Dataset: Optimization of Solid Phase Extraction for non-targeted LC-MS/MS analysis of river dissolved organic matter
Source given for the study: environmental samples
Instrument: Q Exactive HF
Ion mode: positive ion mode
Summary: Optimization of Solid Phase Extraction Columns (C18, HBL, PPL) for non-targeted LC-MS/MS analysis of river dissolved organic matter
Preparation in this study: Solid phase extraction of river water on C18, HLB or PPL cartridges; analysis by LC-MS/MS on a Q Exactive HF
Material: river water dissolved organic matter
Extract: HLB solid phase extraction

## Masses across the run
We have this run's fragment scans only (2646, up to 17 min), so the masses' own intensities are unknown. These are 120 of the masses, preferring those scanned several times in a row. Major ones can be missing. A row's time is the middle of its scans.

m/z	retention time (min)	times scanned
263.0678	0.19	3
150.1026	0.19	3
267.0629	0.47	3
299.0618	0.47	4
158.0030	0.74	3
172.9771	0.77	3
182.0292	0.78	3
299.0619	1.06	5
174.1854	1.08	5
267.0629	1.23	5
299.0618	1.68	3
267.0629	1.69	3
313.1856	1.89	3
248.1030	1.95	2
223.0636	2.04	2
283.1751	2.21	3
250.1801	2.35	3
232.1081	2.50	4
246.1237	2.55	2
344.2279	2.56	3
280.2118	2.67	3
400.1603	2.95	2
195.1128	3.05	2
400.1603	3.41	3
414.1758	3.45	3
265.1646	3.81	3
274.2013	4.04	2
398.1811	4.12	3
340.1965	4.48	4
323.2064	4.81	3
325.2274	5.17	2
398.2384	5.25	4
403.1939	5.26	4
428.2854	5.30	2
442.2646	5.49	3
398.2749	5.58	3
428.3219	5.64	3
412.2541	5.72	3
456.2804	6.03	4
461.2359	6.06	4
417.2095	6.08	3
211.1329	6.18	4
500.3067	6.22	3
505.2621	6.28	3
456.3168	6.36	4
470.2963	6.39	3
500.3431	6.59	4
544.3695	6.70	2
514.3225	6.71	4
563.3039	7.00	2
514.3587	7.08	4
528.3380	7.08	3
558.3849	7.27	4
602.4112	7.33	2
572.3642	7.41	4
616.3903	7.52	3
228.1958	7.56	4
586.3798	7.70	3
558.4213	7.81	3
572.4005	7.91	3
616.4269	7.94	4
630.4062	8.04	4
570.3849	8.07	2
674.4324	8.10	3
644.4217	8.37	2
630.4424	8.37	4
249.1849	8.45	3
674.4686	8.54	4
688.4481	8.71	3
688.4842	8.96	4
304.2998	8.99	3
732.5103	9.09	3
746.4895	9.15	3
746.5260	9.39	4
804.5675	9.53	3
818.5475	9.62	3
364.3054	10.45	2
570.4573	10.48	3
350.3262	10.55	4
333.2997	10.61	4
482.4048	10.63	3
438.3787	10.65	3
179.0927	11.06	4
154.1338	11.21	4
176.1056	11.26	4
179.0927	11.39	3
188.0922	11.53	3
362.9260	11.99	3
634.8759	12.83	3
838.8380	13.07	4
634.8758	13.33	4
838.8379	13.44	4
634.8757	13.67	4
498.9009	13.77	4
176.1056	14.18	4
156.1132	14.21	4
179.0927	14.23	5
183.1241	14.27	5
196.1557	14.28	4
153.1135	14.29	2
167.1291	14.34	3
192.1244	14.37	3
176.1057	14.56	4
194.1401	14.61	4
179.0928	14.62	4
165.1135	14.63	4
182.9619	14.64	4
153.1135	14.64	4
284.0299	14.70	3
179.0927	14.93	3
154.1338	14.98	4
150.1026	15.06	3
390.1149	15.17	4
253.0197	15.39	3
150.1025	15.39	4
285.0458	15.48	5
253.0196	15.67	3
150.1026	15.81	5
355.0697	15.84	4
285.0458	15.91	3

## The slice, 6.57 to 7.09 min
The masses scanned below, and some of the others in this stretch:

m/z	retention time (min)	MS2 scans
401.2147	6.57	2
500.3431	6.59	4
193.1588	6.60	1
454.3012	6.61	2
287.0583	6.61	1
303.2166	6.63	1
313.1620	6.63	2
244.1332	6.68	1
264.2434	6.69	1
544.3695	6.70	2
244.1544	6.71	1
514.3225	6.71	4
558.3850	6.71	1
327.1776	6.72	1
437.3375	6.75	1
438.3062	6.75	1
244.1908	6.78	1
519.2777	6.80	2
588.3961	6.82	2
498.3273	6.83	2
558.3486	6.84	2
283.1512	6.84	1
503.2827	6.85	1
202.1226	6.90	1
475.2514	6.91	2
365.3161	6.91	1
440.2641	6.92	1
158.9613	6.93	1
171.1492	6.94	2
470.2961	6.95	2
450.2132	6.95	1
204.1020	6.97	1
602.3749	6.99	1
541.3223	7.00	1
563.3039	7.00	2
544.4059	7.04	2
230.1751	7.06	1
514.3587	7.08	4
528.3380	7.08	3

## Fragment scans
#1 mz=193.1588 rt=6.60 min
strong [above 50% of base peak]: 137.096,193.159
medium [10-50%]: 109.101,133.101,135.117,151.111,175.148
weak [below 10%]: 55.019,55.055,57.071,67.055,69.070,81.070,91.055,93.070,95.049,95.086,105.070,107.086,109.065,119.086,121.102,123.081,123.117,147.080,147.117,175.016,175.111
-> Ion formula C13H21O+; adduct and structure open. Confidence 1.00.
Fragment ions:
m/z 67.055 C5H7+ (C8H14O lost)
m/z 69.070 C5H9+ (C8H12O lost)
m/z 81.070 C6H9+ (C7H12O lost)
m/z 91.055 C7H7+ (C6H14O lost)
m/z 93.070 C7H9+ (C6H12O lost)
m/z 95.086 C7H11+ (C6H10O lost)
m/z 105.070 C8H9+ (C5H12O lost)
m/z 107.086 C8H11+ (C5H10O lost)
m/z 109.101 C8H13+ (C5H8O lost)
m/z 119.086 C9H11+ (C4H10O lost)
m/z 121.102 C9H13+ (C4H8O lost)
m/z 123.081 C8H11O+ (C5H10 lost)
m/z 133.101 C10H13+ (C3H8O lost)
m/z 135.117 C10H15+ (C3H6O lost)
m/z 137.096 C9H13O+ (C4H8 lost)
m/z 147.117 C11H15+ (C2H6O lost)
m/z 151.111 C10H15O+ (C3H6 lost)
m/z 175.148 C13H19+ (H2O lost)
m/z 193.159 C13H21O+ precursor

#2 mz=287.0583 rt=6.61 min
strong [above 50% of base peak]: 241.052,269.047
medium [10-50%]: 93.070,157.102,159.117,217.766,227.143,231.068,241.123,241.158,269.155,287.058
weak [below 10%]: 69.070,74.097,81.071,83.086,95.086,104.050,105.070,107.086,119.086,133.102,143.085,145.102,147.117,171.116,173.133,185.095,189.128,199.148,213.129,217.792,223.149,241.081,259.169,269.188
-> Ion formula C15H12ClN2O2+; adduct and structure open. Confidence 1.00.
Fragment ions:
m/z 93.070 C7H9+ (C8H3ClN2O2 lost)
m/z 104.050 C7H6N+ (C8H6ClNO2 lost)
m/z 105.070 C8H9+ (C7H3ClN2O2 lost)
m/z 143.085 C11H11+ (C4HClN2O2 lost)
m/z 231.068 C13H12ClN2+ (C2O2 lost)
m/z 241.052 C14H10ClN2+ (CH2O2 lost)
m/z 269.047 C15H10ClN2O+ (H2O lost)
m/z 287.058 C15H12ClN2O2+ precursor

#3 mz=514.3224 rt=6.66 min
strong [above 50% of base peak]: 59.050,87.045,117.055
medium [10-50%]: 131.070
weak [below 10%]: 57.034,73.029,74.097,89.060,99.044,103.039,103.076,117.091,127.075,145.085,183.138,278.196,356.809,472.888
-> C23H48NO11+; most likely C23H44O11 as [M+NH4]+. No structure assigned. Confidence 0.83.
Fragment ions:
m/z 57.034 C3H5O+
m/z 59.050 C3H7O+
m/z 73.029 C3H5O2+
m/z 87.045 C4H7O2+
m/z 103.076 C5H11O2+
m/z 117.055 C5H9O3+
m/z 117.091 C6H13O2+
m/z 127.075 C7H11O2+
m/z 131.070 C6H11O3+
m/z 145.085 C7H13O3+

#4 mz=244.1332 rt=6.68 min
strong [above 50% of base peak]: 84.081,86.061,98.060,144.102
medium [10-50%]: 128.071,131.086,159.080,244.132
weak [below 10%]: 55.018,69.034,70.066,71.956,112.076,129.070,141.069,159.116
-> Ion formula C15H18NO2+; adduct and structure open. Confidence 0.99.
Fragment ions:
m/z 55.018 C3H3O+ (C12H15NO lost)
m/z 70.066 C4H8N+ (C11H10O2 lost)
m/z 84.081 C5H10N+ (C10H8O2 lost)
m/z 86.061 C4H8NO+ (C11H10O lost)
m/z 98.060 C5H8NO+ (C10H10O lost)
m/z 112.076 C6H10NO+ (C9H8O lost)
m/z 128.071 C6H10NO2+ (C9H8 lost)
m/z 131.086 C10H11+ (C5H7NO2 lost)
m/z 144.102 C7H14NO2+ (C8H4 lost)
m/z 159.080 C11H11O+ (C4H7NO lost)
m/z 159.116 C12H15+ (C3H3NO2 lost)
m/z 244.132 C15H18NO2+ precursor

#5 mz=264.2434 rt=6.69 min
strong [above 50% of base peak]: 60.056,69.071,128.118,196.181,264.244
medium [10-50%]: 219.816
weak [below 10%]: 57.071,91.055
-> C16H30N3+; most likely C16H29N3 as [M+H]+. No structure assigned. Confidence 0.95.
Ranked candidates for C16H29N3 [M+H]+:
15% 1,2,3-tris(3-methylbut-2-enyl)guanidine, CC(C)=CCN=C(NCC=C(C)C)NCC=C(C)C
4% CC(C)=CCNC(=N)N(CC=C(C)C)CC=C(C)C (in silico)
81% something else
Fragment ions:
m/z 57.071 C4H9+
m/z 69.071 C5H9+ (C11H21N3 lost)
m/z 91.055 C7H7+ (C9H23N3 lost)
m/z 128.118 C6H14N3+ (C10H16 lost)
m/z 196.181 C11H22N3+ (C5H8 lost)
m/z 264.244 C16H30N3+ precursor

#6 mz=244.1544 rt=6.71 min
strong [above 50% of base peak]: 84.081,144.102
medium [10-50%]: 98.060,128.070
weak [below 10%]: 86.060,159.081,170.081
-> Ion formula C12H22NO4+; adduct and structure open. Confidence 1.00.
Fragment ions:
m/z 84.081 C5H10N+ (C7H12O4 lost)
m/z 86.060 C4H8NO+ (C8H14O3 lost)
m/z 98.060 C5H8NO+ (C7H14O3 lost)
m/z 128.070 C6H10NO2+ (C6H12O2 lost)
m/z 144.102 C7H14NO2+ (C5H8O2 lost)

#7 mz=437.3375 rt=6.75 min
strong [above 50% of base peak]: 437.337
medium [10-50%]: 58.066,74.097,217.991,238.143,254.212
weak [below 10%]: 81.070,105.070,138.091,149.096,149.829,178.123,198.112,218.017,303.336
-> Tentatively CC1(C)CC2(CC(C)(C)N1)OC1(CCCCCCCCCCC1)N(CCC(=O)O)C2=O or a related isomer (C25H44N2O4, [M+H]+). A better scan would help confirm this. Confidence 0.51.
Ranked candidates for C25H44N2O4 [M+H]+:
35% CC1(C)CC2(CC(C)(C)N1)OC1(CCCCCCCCCCC1)N(CCC(=O)O)C2=O
65% something else
Fragment ions:
m/z 58.066 C3H8N+
m/z 74.097 C4H12N+
m/z 81.070 C6H9+
m/z 105.070 C8H9+
m/z 138.091 C8H12NO+
m/z 149.096 C10H13O+
m/z 178.123 C11H16NO+
m/z 198.112 C10H16NO3+
m/z 254.212 C15H28NO2+ (C10H17NO2 lost)
m/z 437.337 C25H45N2O4+ precursor

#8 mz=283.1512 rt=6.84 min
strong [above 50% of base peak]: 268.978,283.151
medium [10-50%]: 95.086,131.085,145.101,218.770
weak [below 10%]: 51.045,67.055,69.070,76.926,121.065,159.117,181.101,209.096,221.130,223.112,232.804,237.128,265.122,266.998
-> Low-mass fragments fit 159.117 C12H15+, 145.101 C11H13+, 69.070 C5H9+, 67.055 C5H7+. Formula: undetermined. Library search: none.

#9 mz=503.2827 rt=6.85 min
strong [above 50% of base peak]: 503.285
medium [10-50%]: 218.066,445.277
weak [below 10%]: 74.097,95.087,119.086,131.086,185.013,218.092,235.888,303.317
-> Low-mass fragments fit 131.086 C10H11+, 119.086 C9H11+. Formula: undetermined. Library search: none.

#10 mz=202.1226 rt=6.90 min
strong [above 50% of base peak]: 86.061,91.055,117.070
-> C13H16NO+; most likely C13H15NO as [M+H]+. No structure assigned. Confidence 0.80.
Fragment ions:
m/z 86.061 C4H8NO+ (C9H8 lost)
m/z 91.055 C7H7+ (C6H9NO lost)
m/z 117.070 C9H9+ (C4H7NO lost)

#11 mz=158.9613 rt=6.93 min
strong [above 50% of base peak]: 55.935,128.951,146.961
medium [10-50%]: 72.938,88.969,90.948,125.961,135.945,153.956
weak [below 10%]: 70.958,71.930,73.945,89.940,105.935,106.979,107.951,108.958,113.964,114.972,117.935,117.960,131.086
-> Reads as salt cluster ion. Confidence 0.80.

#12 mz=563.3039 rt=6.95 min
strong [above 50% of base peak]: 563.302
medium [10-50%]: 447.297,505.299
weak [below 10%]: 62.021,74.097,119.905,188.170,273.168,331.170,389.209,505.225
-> C25H48NaO12+; most likely C25H48O12 as [M+Na]+. No structure assigned. Another ion of the same compound would help confirm this. Confidence 0.78.
Fragment ions:
m/z 273.168 C12H26NaO5+
m/z 505.225 C21H38NaO12+ (C4H10 lost)
m/z 505.299 C23H46NaO10+ (C2H2O2 lost)
m/z 563.302 C25H48NaO12+ precursor

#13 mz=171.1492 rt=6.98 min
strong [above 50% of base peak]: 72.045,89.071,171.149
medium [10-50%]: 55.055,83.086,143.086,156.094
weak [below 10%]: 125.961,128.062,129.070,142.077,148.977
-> Tentatively 3-Cyclohexyl-1,1-dimethylurea, CN(C)C(=O)NC1CCCCC1 (C9H18N2O, [M+H]+). Confidence 0.54.
Ranked candidates for C9H18N2O [M+H]+:
54% 3-Cyclohexyl-1,1-dimethylurea, CN(C)C(=O)NC1CCCCC1
46% something else
Fragment ions:
m/z 55.055 C4H7+ (C5H12N2O lost)
m/z 72.045 C3H6NO+ (C6H13N lost)
m/z 83.086 C6H11+ (C3H8N2O lost)
m/z 89.071 C3H9N2O+ (C6H10 lost)
m/z 171.149 C9H19N2O+ precursor

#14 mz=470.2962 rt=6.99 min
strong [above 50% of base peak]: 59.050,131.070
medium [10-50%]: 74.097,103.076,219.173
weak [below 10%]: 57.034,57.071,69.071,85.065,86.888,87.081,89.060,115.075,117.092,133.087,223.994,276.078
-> Best ion formula, uncertain: C21H44NO10+. Confidence 0.82.
Fragment ions:
m/z 57.034 C3H5O+
m/z 59.050 C3H7O+
m/z 69.071 C5H9+
m/z 85.065 C5H9O+
m/z 89.060 C4H9O2+
m/z 103.076 C5H11O2+
m/z 117.092 C6H13O2+
m/z 131.070 C6H11O3+

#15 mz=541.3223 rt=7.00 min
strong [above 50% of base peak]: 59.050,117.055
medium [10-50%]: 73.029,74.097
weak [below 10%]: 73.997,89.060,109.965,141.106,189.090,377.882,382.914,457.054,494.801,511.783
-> Appears at about the same time as scan 12, and the two masses fit one molecule, C25H48O12, as [M+Na]+ there and [M+H]+ here. That would make the ion C25H49O12+.
Fragment ions:
m/z 59.050 C3H7O+
m/z 73.029 C3H5O2+
m/z 89.060 C4H9O2+
m/z 117.055 C5H9O3+

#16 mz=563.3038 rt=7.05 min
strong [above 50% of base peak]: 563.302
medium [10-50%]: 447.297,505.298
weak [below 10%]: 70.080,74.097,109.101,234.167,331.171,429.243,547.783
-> C25H48NaO12+; most likely C25H48O12 as [M+Na]+. No structure assigned. Another ion of the same compound would help confirm this. Confidence 0.82.
Fragment ions:
m/z 109.101 C8H13+
m/z 505.298 C23H46NaO10+ (C2H2O2 lost)
m/z 563.302 C25H48NaO12+ precursor

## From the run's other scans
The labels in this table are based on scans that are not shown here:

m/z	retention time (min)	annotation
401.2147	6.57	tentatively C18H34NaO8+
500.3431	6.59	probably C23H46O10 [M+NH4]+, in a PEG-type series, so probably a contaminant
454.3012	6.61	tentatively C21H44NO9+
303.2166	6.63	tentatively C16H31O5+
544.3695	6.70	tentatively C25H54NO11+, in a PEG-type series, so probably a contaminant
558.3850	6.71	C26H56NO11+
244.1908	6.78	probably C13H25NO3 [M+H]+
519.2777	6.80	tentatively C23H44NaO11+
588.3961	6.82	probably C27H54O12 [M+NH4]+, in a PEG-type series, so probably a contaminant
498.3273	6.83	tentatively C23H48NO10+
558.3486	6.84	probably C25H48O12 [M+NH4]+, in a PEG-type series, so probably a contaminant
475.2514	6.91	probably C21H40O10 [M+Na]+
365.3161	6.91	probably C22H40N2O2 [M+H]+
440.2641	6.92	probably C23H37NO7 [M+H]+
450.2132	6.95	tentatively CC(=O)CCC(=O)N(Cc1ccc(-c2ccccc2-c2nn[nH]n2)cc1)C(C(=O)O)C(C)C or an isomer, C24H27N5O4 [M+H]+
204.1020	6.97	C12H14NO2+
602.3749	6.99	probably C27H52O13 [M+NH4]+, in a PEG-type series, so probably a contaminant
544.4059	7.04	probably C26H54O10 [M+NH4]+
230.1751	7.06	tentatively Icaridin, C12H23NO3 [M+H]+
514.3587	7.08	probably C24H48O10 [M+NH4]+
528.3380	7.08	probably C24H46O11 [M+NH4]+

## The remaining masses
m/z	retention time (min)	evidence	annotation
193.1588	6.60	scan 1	C13H21O+
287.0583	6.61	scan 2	C15H12ClN2O2+
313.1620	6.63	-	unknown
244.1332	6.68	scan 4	C15H18NO2+
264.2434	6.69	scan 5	probably C16H29N3 [M+H]+
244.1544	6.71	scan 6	C12H22NO4+
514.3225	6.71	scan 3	probably C23H44O11 [M+NH4]+, in a PEG-type series, so probably a contaminant
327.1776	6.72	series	probably an ethoxylated polymer, in a series 44.026 Da apart in neutral mass
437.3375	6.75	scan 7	tentatively CC1(C)CC2(CC(C)(C)N1)OC1(CCCCCCCCCCC1)N(CCC(=O)O)C2=O or an isomer, C25H44N2O4 [M+H]+
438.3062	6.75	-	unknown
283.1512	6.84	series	probably an ethoxylated polymer, in a series 44.026 Da apart in neutral mass
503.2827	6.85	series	probably an ethoxylated polymer, in a series 44.026 Da apart in neutral mass
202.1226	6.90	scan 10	probably C13H15NO [M+H]+
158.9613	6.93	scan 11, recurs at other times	probably a salt cluster ion (perhaps background, or a peak's tail)
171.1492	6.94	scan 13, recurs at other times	tentatively 3-Cyclohexyl-1,1-dimethylurea, C9H18N2O [M+H]+ (perhaps background, or a peak's tail)
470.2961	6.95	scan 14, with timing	probably [M+NH4]+ of the molecule that gives 475.2514 (C21H40O10)
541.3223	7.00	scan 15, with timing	probably [M+H]+ of the molecule that gives 563.3039 (C25H48O12)
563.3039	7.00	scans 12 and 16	probably C25H48O12 [M+Na]+

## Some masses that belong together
- At 6.91 min, 2 masses probably come from one molecule, C21H40O10: 475.2514 [M+Na]+ and 470.2961 [M+NH4]+.
- At 7.00 min, 2 masses probably come from one molecule, C25H48O12: 563.3039 [M+Na]+ and 541.3223 [M+H]+.